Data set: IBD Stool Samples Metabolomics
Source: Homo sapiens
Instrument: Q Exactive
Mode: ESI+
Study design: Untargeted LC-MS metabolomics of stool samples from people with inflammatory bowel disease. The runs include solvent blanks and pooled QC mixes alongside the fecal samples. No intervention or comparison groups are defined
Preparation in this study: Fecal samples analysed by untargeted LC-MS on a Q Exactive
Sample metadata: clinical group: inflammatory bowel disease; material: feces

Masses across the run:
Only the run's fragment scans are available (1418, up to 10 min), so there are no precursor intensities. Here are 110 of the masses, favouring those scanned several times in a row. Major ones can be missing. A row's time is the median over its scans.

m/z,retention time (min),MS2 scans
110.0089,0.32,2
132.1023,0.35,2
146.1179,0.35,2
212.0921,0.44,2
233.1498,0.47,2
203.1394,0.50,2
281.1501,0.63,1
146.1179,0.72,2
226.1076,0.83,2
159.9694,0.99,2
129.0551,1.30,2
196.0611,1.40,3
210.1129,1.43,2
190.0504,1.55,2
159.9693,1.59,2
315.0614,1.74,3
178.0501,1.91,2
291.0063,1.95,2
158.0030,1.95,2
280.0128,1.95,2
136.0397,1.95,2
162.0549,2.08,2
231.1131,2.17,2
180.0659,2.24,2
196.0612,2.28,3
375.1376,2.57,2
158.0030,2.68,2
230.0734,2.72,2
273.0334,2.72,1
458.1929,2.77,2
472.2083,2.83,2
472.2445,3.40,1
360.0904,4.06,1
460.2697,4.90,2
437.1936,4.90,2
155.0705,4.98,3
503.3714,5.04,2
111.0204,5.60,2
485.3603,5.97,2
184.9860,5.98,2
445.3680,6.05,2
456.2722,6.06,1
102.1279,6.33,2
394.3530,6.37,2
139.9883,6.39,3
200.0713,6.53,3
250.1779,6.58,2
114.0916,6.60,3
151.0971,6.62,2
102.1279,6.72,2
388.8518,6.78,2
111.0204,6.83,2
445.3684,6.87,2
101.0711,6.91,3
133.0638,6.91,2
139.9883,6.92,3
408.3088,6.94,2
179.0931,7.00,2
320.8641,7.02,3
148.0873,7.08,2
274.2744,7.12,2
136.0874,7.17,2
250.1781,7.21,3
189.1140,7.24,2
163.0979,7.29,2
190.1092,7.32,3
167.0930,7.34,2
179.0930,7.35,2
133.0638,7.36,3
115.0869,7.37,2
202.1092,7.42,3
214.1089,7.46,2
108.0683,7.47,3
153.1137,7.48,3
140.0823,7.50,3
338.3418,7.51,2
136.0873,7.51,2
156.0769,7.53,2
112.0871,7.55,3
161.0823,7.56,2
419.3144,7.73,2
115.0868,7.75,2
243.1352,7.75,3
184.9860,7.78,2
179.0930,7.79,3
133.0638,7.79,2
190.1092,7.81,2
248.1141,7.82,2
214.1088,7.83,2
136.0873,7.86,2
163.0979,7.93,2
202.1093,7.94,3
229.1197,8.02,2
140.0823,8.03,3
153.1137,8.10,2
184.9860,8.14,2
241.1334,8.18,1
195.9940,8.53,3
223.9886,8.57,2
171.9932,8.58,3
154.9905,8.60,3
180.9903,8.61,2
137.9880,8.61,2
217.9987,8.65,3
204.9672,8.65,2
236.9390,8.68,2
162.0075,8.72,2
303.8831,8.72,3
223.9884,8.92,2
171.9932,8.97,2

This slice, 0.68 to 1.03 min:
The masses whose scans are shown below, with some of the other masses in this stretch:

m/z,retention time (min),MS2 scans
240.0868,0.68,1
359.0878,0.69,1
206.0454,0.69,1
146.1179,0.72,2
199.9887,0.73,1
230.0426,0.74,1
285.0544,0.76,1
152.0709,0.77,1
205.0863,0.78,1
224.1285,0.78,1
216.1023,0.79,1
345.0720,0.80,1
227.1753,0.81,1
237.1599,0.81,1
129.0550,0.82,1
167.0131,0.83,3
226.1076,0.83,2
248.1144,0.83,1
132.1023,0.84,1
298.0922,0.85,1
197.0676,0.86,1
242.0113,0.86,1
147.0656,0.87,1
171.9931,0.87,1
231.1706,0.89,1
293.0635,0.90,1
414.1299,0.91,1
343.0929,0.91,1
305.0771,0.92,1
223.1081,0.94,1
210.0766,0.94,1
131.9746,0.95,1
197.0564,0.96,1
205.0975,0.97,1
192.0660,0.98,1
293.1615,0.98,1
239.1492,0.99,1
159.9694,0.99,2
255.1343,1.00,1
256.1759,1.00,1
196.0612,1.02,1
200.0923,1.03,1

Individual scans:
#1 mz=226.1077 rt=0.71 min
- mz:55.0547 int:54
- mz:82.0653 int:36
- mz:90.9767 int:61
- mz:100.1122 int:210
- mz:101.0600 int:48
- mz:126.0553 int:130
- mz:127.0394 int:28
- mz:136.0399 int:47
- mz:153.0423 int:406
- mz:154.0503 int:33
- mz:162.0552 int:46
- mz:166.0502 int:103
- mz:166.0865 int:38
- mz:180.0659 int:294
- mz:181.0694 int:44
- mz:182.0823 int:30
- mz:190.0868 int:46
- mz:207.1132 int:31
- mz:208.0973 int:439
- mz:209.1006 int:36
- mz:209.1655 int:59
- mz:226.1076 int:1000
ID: Likely formula C11H15NO4 ([M+H]+, ion C11H16NO4+). Estimated probability 0.96. Likely class: Benzene and substituted derivatives.
Peak assignments: 55.0547 C4H7+; 82.0653 C5H8N+; 101.0600 C5H9O2+; 126.0553 C6H8NO2+; 127.0394 C6H7O3+ (C5H9NO lost); 136.0399 C7H6NO2+ (C4H10O2 lost); 153.0423 C7H7NO3+•; 154.0503 C7H8NO3+ (C4H8O lost); 162.0552 C9H8NO2+; 166.0502 C8H8NO3+ (C3H8O lost); 166.0865 C9H12NO2+ (C2H4O2 lost); 180.0659 C9H10NO3+ (C2H6O lost); 182.0823 C9H12NO3+ (C2H4O lost); 190.0868 C11H12NO2+ (2 H2O lost); 208.0973 C11H14NO3+ (H2O lost); 226.1076 C11H16NO4+ precursor
Chance of each structure for C11H15NO4 [M+H]+: CC(O)C(C)Nc1cc(C(=O)O)ccc1O (in silico): 0.15; not listed: 0.85

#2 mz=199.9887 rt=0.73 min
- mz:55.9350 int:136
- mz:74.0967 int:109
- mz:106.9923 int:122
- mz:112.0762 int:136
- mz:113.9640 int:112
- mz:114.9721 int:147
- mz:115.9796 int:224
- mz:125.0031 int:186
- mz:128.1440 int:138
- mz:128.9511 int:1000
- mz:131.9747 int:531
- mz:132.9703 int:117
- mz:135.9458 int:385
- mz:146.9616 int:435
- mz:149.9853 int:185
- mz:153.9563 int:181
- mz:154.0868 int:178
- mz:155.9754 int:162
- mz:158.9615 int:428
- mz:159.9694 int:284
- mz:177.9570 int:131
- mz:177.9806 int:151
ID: Likely inorganic or metal-containing ion. Estimated probability 0.80.

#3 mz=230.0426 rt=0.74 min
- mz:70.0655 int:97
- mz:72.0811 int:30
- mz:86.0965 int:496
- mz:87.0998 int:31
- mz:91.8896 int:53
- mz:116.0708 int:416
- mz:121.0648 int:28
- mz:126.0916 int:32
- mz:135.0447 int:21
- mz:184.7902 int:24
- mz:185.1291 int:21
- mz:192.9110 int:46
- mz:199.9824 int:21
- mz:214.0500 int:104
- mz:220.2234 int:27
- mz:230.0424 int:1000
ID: Composition C10H9NNaO4+; not identified further. This ion alone may not settle the call.

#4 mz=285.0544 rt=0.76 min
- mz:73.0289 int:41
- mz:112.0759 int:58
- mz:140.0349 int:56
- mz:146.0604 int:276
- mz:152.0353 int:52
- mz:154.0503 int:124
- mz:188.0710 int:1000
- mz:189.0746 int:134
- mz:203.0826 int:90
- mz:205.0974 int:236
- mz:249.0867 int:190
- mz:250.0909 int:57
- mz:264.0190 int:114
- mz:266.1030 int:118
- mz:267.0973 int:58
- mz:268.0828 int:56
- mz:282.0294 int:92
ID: [M+H]+ of C11H12N2O5S; best candidate, uncertain: 3-(1H-indol-3-yl)-2-(sulfoamino)propanoic acid, O=C(O)C(Cc1c[nH]c2ccccc12)NS(=O)(=O)O. This scan alone may not settle the call. Estimated probability 0.65.
Peak assignments: 73.0289 C3H5O2+; 112.0759 C6H10NO+; 140.0349 C6H6NO3+; 146.0604 C9H8NO+; 152.0353 C7H6NO3+; 154.0503 C7H8NO3+; 188.0710 C11H10NO2+ (H3NO3S lost); 203.0826 C11H11N2O2+ (H2O3S lost); 205.0974 C11H13N2O2+ (SO3 lost)
Chance of each structure for C11H12N2O5S [M+H]+: 3-(1H-indol-3-yl)-2-(sulfoamino)propanoic acid, O=C(O)C(Cc1c[nH]c2ccccc12)NS(=O)(=O)O: 0.65; not listed: 0.35

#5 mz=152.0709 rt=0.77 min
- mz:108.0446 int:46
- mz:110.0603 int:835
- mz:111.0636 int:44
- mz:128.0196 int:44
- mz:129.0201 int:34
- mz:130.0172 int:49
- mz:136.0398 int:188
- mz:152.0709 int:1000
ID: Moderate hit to Acetaminophen, CC(=O)Nc1ccc(O)cc1; C8H9NO2 as [M+H]+. The formula is firmer than the structure. The spectrum does not separate it from 3-Acetamidophenol (CC(=O)Nc1cccc(O)c1). Belongs to Benzenoids / Phenols.
Peak assignments: 110.0603 C6H8NO+ (C2H2O lost); 152.0709 C8H10NO2+ precursor

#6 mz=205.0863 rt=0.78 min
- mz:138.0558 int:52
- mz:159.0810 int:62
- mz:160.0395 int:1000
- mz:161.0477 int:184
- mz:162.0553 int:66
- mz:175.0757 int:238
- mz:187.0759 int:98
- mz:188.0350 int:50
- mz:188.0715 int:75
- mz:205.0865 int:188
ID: Composition C12H13O3+; not identified further. Much of the strong signal is not assigned to this ion.

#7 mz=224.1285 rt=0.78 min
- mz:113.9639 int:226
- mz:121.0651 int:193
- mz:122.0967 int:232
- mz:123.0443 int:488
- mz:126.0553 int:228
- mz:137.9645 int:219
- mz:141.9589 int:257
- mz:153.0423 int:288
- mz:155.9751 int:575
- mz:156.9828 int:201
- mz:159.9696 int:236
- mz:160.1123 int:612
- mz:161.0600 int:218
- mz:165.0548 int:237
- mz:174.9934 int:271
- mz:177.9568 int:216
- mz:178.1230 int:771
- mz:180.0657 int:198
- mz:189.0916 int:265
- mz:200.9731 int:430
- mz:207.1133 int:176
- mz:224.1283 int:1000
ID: Composition C12H18NO3+; not identified further. Estimated probability 1.00. Likely class: Carboxylic acids and derivatives.
Peak assignments: 121.0651 C8H9O+; 122.0967 C8H12N+; 123.0443 C7H7O2+; 126.0553 C6H8NO2+ (C6H10O lost); 153.0423 C7H7NO3+•; 160.1123 C11H14N+ (CH2O2 + H2O lost); 161.0600 C10H9O2+; 165.0548 C9H9O3+ (C3H9N lost); 178.1230 C11H16NO+ (CH2O2 lost); 180.0657 C9H10NO3+ (C3H8 lost); 189.0916 C12H13O2+ (H2O + NH3 lost); 224.1283 C12H18NO3+ precursor

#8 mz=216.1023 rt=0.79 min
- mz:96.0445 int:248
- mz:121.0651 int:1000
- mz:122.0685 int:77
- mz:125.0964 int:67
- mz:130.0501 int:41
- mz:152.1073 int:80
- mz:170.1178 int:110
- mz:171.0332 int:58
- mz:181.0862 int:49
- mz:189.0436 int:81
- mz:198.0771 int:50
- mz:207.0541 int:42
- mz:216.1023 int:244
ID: Tentative composition C13H14NO2+. Estimated probability 0.80.
Peak assignments: 96.0445 C5H6NO+; 121.0651 C8H9O+ (C5H5NO lost); 216.1023 C13H14NO2+ precursor

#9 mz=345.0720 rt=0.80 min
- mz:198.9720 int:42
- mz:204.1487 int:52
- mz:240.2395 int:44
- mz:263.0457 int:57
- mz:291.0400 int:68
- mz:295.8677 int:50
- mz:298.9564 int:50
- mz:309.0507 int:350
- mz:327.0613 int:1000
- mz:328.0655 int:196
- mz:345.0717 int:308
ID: Tentative composition C16H13N2O7+. Estimated probability 0.60.
Peak assignments: 309.0507 C16H9N2O5+ (2 H2O lost); 327.0613 C16H11N2O6+ (H2O lost); 345.0717 C16H13N2O7+ precursor

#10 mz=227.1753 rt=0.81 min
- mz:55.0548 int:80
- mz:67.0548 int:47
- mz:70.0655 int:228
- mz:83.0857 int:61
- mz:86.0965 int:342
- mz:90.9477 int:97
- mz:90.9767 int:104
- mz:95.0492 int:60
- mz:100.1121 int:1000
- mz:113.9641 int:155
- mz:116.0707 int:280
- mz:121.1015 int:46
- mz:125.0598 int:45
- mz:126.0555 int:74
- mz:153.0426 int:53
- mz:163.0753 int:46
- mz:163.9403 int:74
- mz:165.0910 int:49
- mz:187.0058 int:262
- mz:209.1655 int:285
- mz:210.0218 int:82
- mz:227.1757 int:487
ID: Likely formula C12H22N2O2 ([M+H]+, ion C12H23N2O2+). Estimated probability 0.81.
Peak assignments: 55.0548 C4H7+; 67.0548 C5H7+; 70.0655 C4H8N+; 83.0857 C6H11+; 86.0965 C5H12N+; 95.0492 C6H7O+; 100.1121 C6H14N+; 116.0707 C5H10NO2+; 121.1015 C9H13+; 125.0598 C7H9O2+; 126.0555 C6H8NO2+; 209.1655 C12H21N2O+ (H2O lost); 227.1757 C12H23N2O2+ precursor
Chance of each structure for C12H22N2O2 [M+H]+: 1,8-diazacyclotetradecane-2,7-dione, O=C1CCCCC(=O)NCCCCCCN1: 0.06; Cyclo(L-leucyl-leucyl), CC(C)CC1NC(=O)C(CC(C)C)NC1=O: 0.05; not listed: 0.89

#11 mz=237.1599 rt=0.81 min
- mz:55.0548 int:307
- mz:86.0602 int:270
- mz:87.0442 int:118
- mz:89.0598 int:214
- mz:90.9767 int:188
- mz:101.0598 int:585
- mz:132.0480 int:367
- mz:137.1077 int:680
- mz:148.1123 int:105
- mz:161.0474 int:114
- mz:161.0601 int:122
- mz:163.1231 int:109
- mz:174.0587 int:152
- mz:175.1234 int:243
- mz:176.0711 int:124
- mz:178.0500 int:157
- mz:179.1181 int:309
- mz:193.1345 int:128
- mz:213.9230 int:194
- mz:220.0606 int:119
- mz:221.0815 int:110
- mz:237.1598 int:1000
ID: Tentative composition C13H21N2O2+. Estimated probability 0.68.
Peak assignments: 55.0548 C4H7+; 86.0602 C4H8NO+; 87.0442 C4H7O2+; 101.0598 C5H9O2+; 137.1077 C8H13N2+; 148.1123 C10H14N+ (C3H7NO2 lost); 163.1231 C10H15N2+ (C3H6O2 lost); 175.1234 C11H15N2+ (C2H6O2 lost); 179.1181 C10H15N2O+ (C3H6O lost); 193.1345 C11H17N2O+ (C2H4O lost); 237.1598 C13H21N2O2+ precursor

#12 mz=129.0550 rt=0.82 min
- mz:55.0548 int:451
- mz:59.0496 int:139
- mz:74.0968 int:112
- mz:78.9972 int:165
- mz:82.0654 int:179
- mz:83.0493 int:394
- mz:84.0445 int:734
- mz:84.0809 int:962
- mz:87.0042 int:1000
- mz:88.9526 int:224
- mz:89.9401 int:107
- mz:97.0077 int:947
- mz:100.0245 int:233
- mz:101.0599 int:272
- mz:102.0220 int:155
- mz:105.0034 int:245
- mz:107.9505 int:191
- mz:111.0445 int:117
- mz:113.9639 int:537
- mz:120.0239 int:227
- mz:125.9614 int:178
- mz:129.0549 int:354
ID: Mass differences fit H2O to 111.0445, CO to 101.0599, CH2O2 to 83.0493, C2H2O3 to 55.0548. Fragments with one fitting formula: 111.0445 C6H7O2+, 101.0599 C5H9O2+, 84.0445 C4H6NO+, 83.0493 C5H7O+, 59.0496 C3H7O+, 55.0548 C4H7+. Often a marker: 84.0445 (glutamate or glutamine fragment); isomers are possible.

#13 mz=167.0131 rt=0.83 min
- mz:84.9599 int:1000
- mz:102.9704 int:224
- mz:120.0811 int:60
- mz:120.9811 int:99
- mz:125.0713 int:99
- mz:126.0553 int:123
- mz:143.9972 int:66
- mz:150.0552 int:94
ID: Likely calcium adduct ion: CaC5H7N2O2+. Estimated probability 0.65.

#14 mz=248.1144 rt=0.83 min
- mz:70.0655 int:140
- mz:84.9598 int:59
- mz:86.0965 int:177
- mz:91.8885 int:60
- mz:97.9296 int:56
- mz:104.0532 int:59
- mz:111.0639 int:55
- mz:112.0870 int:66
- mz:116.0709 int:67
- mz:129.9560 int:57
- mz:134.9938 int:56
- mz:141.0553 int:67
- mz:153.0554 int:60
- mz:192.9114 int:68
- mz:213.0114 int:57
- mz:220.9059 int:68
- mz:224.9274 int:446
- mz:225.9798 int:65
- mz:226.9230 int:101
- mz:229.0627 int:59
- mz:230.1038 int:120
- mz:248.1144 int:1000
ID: Tentative composition C11H14N5O2+. This scan alone may not settle the call.

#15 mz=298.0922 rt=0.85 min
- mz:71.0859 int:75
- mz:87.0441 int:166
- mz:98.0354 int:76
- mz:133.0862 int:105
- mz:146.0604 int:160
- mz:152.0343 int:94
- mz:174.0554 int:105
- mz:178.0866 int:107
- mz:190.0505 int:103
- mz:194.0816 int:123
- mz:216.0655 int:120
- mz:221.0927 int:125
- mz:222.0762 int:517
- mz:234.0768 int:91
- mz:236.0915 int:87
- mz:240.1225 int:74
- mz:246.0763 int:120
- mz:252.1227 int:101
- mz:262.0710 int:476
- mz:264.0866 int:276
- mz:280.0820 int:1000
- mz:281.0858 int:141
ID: Composition C13H16NO7+; not identified further. Estimated probability 1.00.
Peak assignments: 71.0859 C5H11+; 87.0441 C4H7O2+; 146.0604 C9H8NO+; 152.0343 C7H6NO3+; 174.0554 C10H8NO2+; 178.0866 C10H12NO2+; 190.0505 C10H8NO3+; 194.0816 C10H12NO3+; 216.0655 C12H10NO3+; 222.0762 C11H12NO4+ (C2H4O3 lost); 234.0768 C12H12NO4+ (CH2O2 + H2O lost); 236.0915 C12H14NO4+ (CH2O3 lost); 262.0710 C13H12NO5+ (2 H2O lost); 280.0820 C13H14NO6+ (H2O lost)

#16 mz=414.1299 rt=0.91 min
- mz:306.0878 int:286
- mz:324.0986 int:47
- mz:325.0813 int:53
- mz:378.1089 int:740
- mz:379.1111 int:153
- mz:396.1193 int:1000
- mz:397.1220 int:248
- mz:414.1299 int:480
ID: Mass differences fit H2O to 396.1193, 2 H2O to 378.1089.

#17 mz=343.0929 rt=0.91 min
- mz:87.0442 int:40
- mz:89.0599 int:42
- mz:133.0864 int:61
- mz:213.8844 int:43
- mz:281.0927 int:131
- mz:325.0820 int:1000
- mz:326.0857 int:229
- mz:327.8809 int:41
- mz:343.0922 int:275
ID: Likely formula C17H14N2O6 ([M+H]+, ion C17H15N2O6+). Estimated probability 0.72.
Peak assignments: 87.0442 C4H7O2+; 281.0927 C16H13N2O3+ (CH2O3 lost); 325.0820 C17H13N2O5+ (H2O lost); 343.0922 C17H15N2O6+ precursor

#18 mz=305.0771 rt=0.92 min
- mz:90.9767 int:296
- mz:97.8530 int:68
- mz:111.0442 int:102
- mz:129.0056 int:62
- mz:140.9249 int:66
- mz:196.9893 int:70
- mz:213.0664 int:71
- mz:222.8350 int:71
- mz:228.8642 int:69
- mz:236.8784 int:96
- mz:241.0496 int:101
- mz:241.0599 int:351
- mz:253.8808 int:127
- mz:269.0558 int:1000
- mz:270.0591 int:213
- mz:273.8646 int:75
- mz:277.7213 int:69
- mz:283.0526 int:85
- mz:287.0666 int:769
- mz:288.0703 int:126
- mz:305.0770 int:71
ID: Mass differences fit H2O to 287.0666, 2 H2O to 269.0558. Fragments with one fitting formula: 111.0442 C6H7O2+.

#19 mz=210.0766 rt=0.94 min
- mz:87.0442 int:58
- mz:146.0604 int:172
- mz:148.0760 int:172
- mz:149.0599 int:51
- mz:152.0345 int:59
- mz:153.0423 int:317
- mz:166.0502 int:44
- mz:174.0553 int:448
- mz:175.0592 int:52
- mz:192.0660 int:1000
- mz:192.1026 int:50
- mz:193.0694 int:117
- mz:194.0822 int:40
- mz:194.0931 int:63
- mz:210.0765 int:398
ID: Likely formula C10H11NO4 ([M+H]+, ion C10H12NO4+). Estimated probability 0.92.
Peak assignments: 87.0442 C4H7O2+; 146.0604 C9H8NO+ (CH2O2 + H2O lost); 148.0760 C9H10NO+ (CH2O3 lost); 149.0599 C9H9O2+ (CH3NO2 lost); 152.0345 C7H6NO3+ (C3H6O lost); 153.0423 C7H7NO3+•; 166.0502 C8H8NO3+ (C2H4O lost); 174.0553 C10H8NO2+ (2 H2O lost); 192.0660 C10H10NO3+ (H2O lost); 210.0765 C10H12NO4+ precursor
Chance of each structure for C10H11NO4 [M+H]+: CC(=O)CNc1cc(C(=O)O)ccc1O: 0.24; not listed: 0.76

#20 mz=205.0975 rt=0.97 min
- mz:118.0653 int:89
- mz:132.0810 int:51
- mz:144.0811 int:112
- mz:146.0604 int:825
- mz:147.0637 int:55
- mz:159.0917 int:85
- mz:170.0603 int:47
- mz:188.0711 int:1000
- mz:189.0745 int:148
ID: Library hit: Tryptophan; C11H12N2O2; [M+H]+; NC(Cc1c[nH]c2ccccc12)C(=O)O. The isomer O=C(O)CNCc1c[nH]c2ccccc12 fits about as well. (Organoheterocyclic compounds / Indoles and derivatives).
Peak assignments: 118.0653 C8H8N+ (C3H5NO2 lost); 132.0810 C9H10N+ (C2H3NO2 lost); 144.0811 C10H10N+ (CH3NO2 lost); 146.0604 C9H8NO+ (C2H5NO lost); 159.0917 C10H11N2+ (CH2O2 lost); 170.0603 C11H8NO+ (H2O + NH3 lost); 188.0711 C11H10NO2+ (NH3 lost)

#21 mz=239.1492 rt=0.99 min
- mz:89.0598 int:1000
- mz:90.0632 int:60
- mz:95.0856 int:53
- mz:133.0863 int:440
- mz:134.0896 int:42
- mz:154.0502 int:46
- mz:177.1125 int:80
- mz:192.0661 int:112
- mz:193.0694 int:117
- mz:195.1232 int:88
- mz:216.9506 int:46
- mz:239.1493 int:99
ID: [M+H]+ of C10H22O6; best candidate, uncertain: pentaethylene glycol, OCCOCCOCCOCCOCCO. Estimated probability 0.54. Likely class: Organooxygen compounds.
Peak assignments: 89.0598 C4H9O2+; 95.0856 C7H11+; 133.0863 C6H13O3+; 177.1125 C8H17O4+ (C2H6O2 lost); 195.1232 C8H19O5+ (C2H4O lost); 239.1493 C10H23O6+ precursor
Chance of each structure for C10H22O6 [M+H]+: pentaethylene glycol, OCCOCCOCCOCCOCCO: 0.54; not listed: 0.46

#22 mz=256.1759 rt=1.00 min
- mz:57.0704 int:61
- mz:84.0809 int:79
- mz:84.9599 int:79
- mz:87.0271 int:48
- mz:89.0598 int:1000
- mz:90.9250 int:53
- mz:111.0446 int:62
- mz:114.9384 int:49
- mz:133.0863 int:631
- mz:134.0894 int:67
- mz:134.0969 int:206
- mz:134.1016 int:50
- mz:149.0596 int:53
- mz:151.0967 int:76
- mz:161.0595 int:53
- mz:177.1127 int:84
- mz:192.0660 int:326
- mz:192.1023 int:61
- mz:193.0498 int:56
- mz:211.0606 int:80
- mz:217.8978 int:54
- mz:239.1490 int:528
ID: Appears at about the same time as scan 21, and the two masses fit one molecule, C10H22O6, as [M+H]+ there and [M+NH4]+ here. The ion is then C10H26NO6+.
Peak assignments: 57.0704 C4H9+; 89.0598 C4H9O2+; 111.0446 C6H7O2+; 133.0863 C6H13O3+; 151.0967 C6H15O4+; 177.1127 C8H17O4+; 239.1490 C10H23O6+ (NH3 lost)

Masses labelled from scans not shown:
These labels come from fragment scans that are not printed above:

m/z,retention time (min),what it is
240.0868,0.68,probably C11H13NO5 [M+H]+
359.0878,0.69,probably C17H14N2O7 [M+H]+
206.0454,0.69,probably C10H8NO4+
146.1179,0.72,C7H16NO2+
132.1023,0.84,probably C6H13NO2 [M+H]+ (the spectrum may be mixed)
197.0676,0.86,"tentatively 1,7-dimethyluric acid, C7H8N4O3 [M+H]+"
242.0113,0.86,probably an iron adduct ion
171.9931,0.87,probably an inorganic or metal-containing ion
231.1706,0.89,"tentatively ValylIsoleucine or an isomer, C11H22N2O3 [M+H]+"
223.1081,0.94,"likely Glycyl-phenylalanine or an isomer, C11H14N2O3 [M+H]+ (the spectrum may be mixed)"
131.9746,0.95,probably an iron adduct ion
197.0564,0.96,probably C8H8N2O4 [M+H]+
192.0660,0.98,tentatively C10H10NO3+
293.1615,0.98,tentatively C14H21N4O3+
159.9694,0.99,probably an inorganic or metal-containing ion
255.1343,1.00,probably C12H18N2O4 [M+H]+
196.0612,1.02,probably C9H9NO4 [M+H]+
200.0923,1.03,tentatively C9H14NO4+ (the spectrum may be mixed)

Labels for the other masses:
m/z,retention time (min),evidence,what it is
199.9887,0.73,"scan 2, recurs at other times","probably an inorganic or metal-containing ion (perhaps background, or a peak's tail)"
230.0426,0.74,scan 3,probably C10H9NNaO4+
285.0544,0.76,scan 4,"tentatively 3-(1H-indol-3-yl)-2-(sulfoamino)propanoic acid, C11H12N2O5S [M+H]+"
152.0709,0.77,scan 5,"tentatively Acetaminophen or an isomer, C8H9NO2 [M+H]+"
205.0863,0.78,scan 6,probably C12H13O3+ (the spectrum may be mixed)
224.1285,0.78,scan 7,C12H18NO3+
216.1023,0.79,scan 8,tentatively C13H14NO2+
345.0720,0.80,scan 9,tentatively C16H13N2O7+
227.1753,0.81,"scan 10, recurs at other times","probably C12H22N2O2 [M+H]+ (perhaps background, or a peak's tail)"
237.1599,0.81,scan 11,tentatively C13H21N2O2+
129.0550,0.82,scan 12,no label
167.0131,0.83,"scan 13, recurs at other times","probably a calcium adduct ion (perhaps background, or a peak's tail)"
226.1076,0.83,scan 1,probably C11H15NO4 [M+H]+
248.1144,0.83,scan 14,tentatively C11H14N5O2+
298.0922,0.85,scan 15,C13H16NO7+
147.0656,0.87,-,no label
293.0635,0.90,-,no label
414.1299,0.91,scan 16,no label
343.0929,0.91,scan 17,probably C17H14N2O6 [M+H]+
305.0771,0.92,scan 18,no label
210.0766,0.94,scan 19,probably C10H11NO4 [M+H]+
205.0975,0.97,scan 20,"putatively Tryptophan or an isomer, C11H12N2O2 [M+H]+"
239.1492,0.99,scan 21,"tentatively pentaethylene glycol, C10H22O6 [M+H]+, usually a lab contaminant"
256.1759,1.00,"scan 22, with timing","probably [M+NH4]+ of the molecule that gives 239.1492 (tentatively pentaethylene glycol), usually a lab contaminant"

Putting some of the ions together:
- At 0.99 min, 2 masses probably come from one molecule, tentatively pentaethylene glycol (C10H22O6), usually a lab contaminant: 239.1492 [M+H]+ and 256.1759 [M+NH4]+.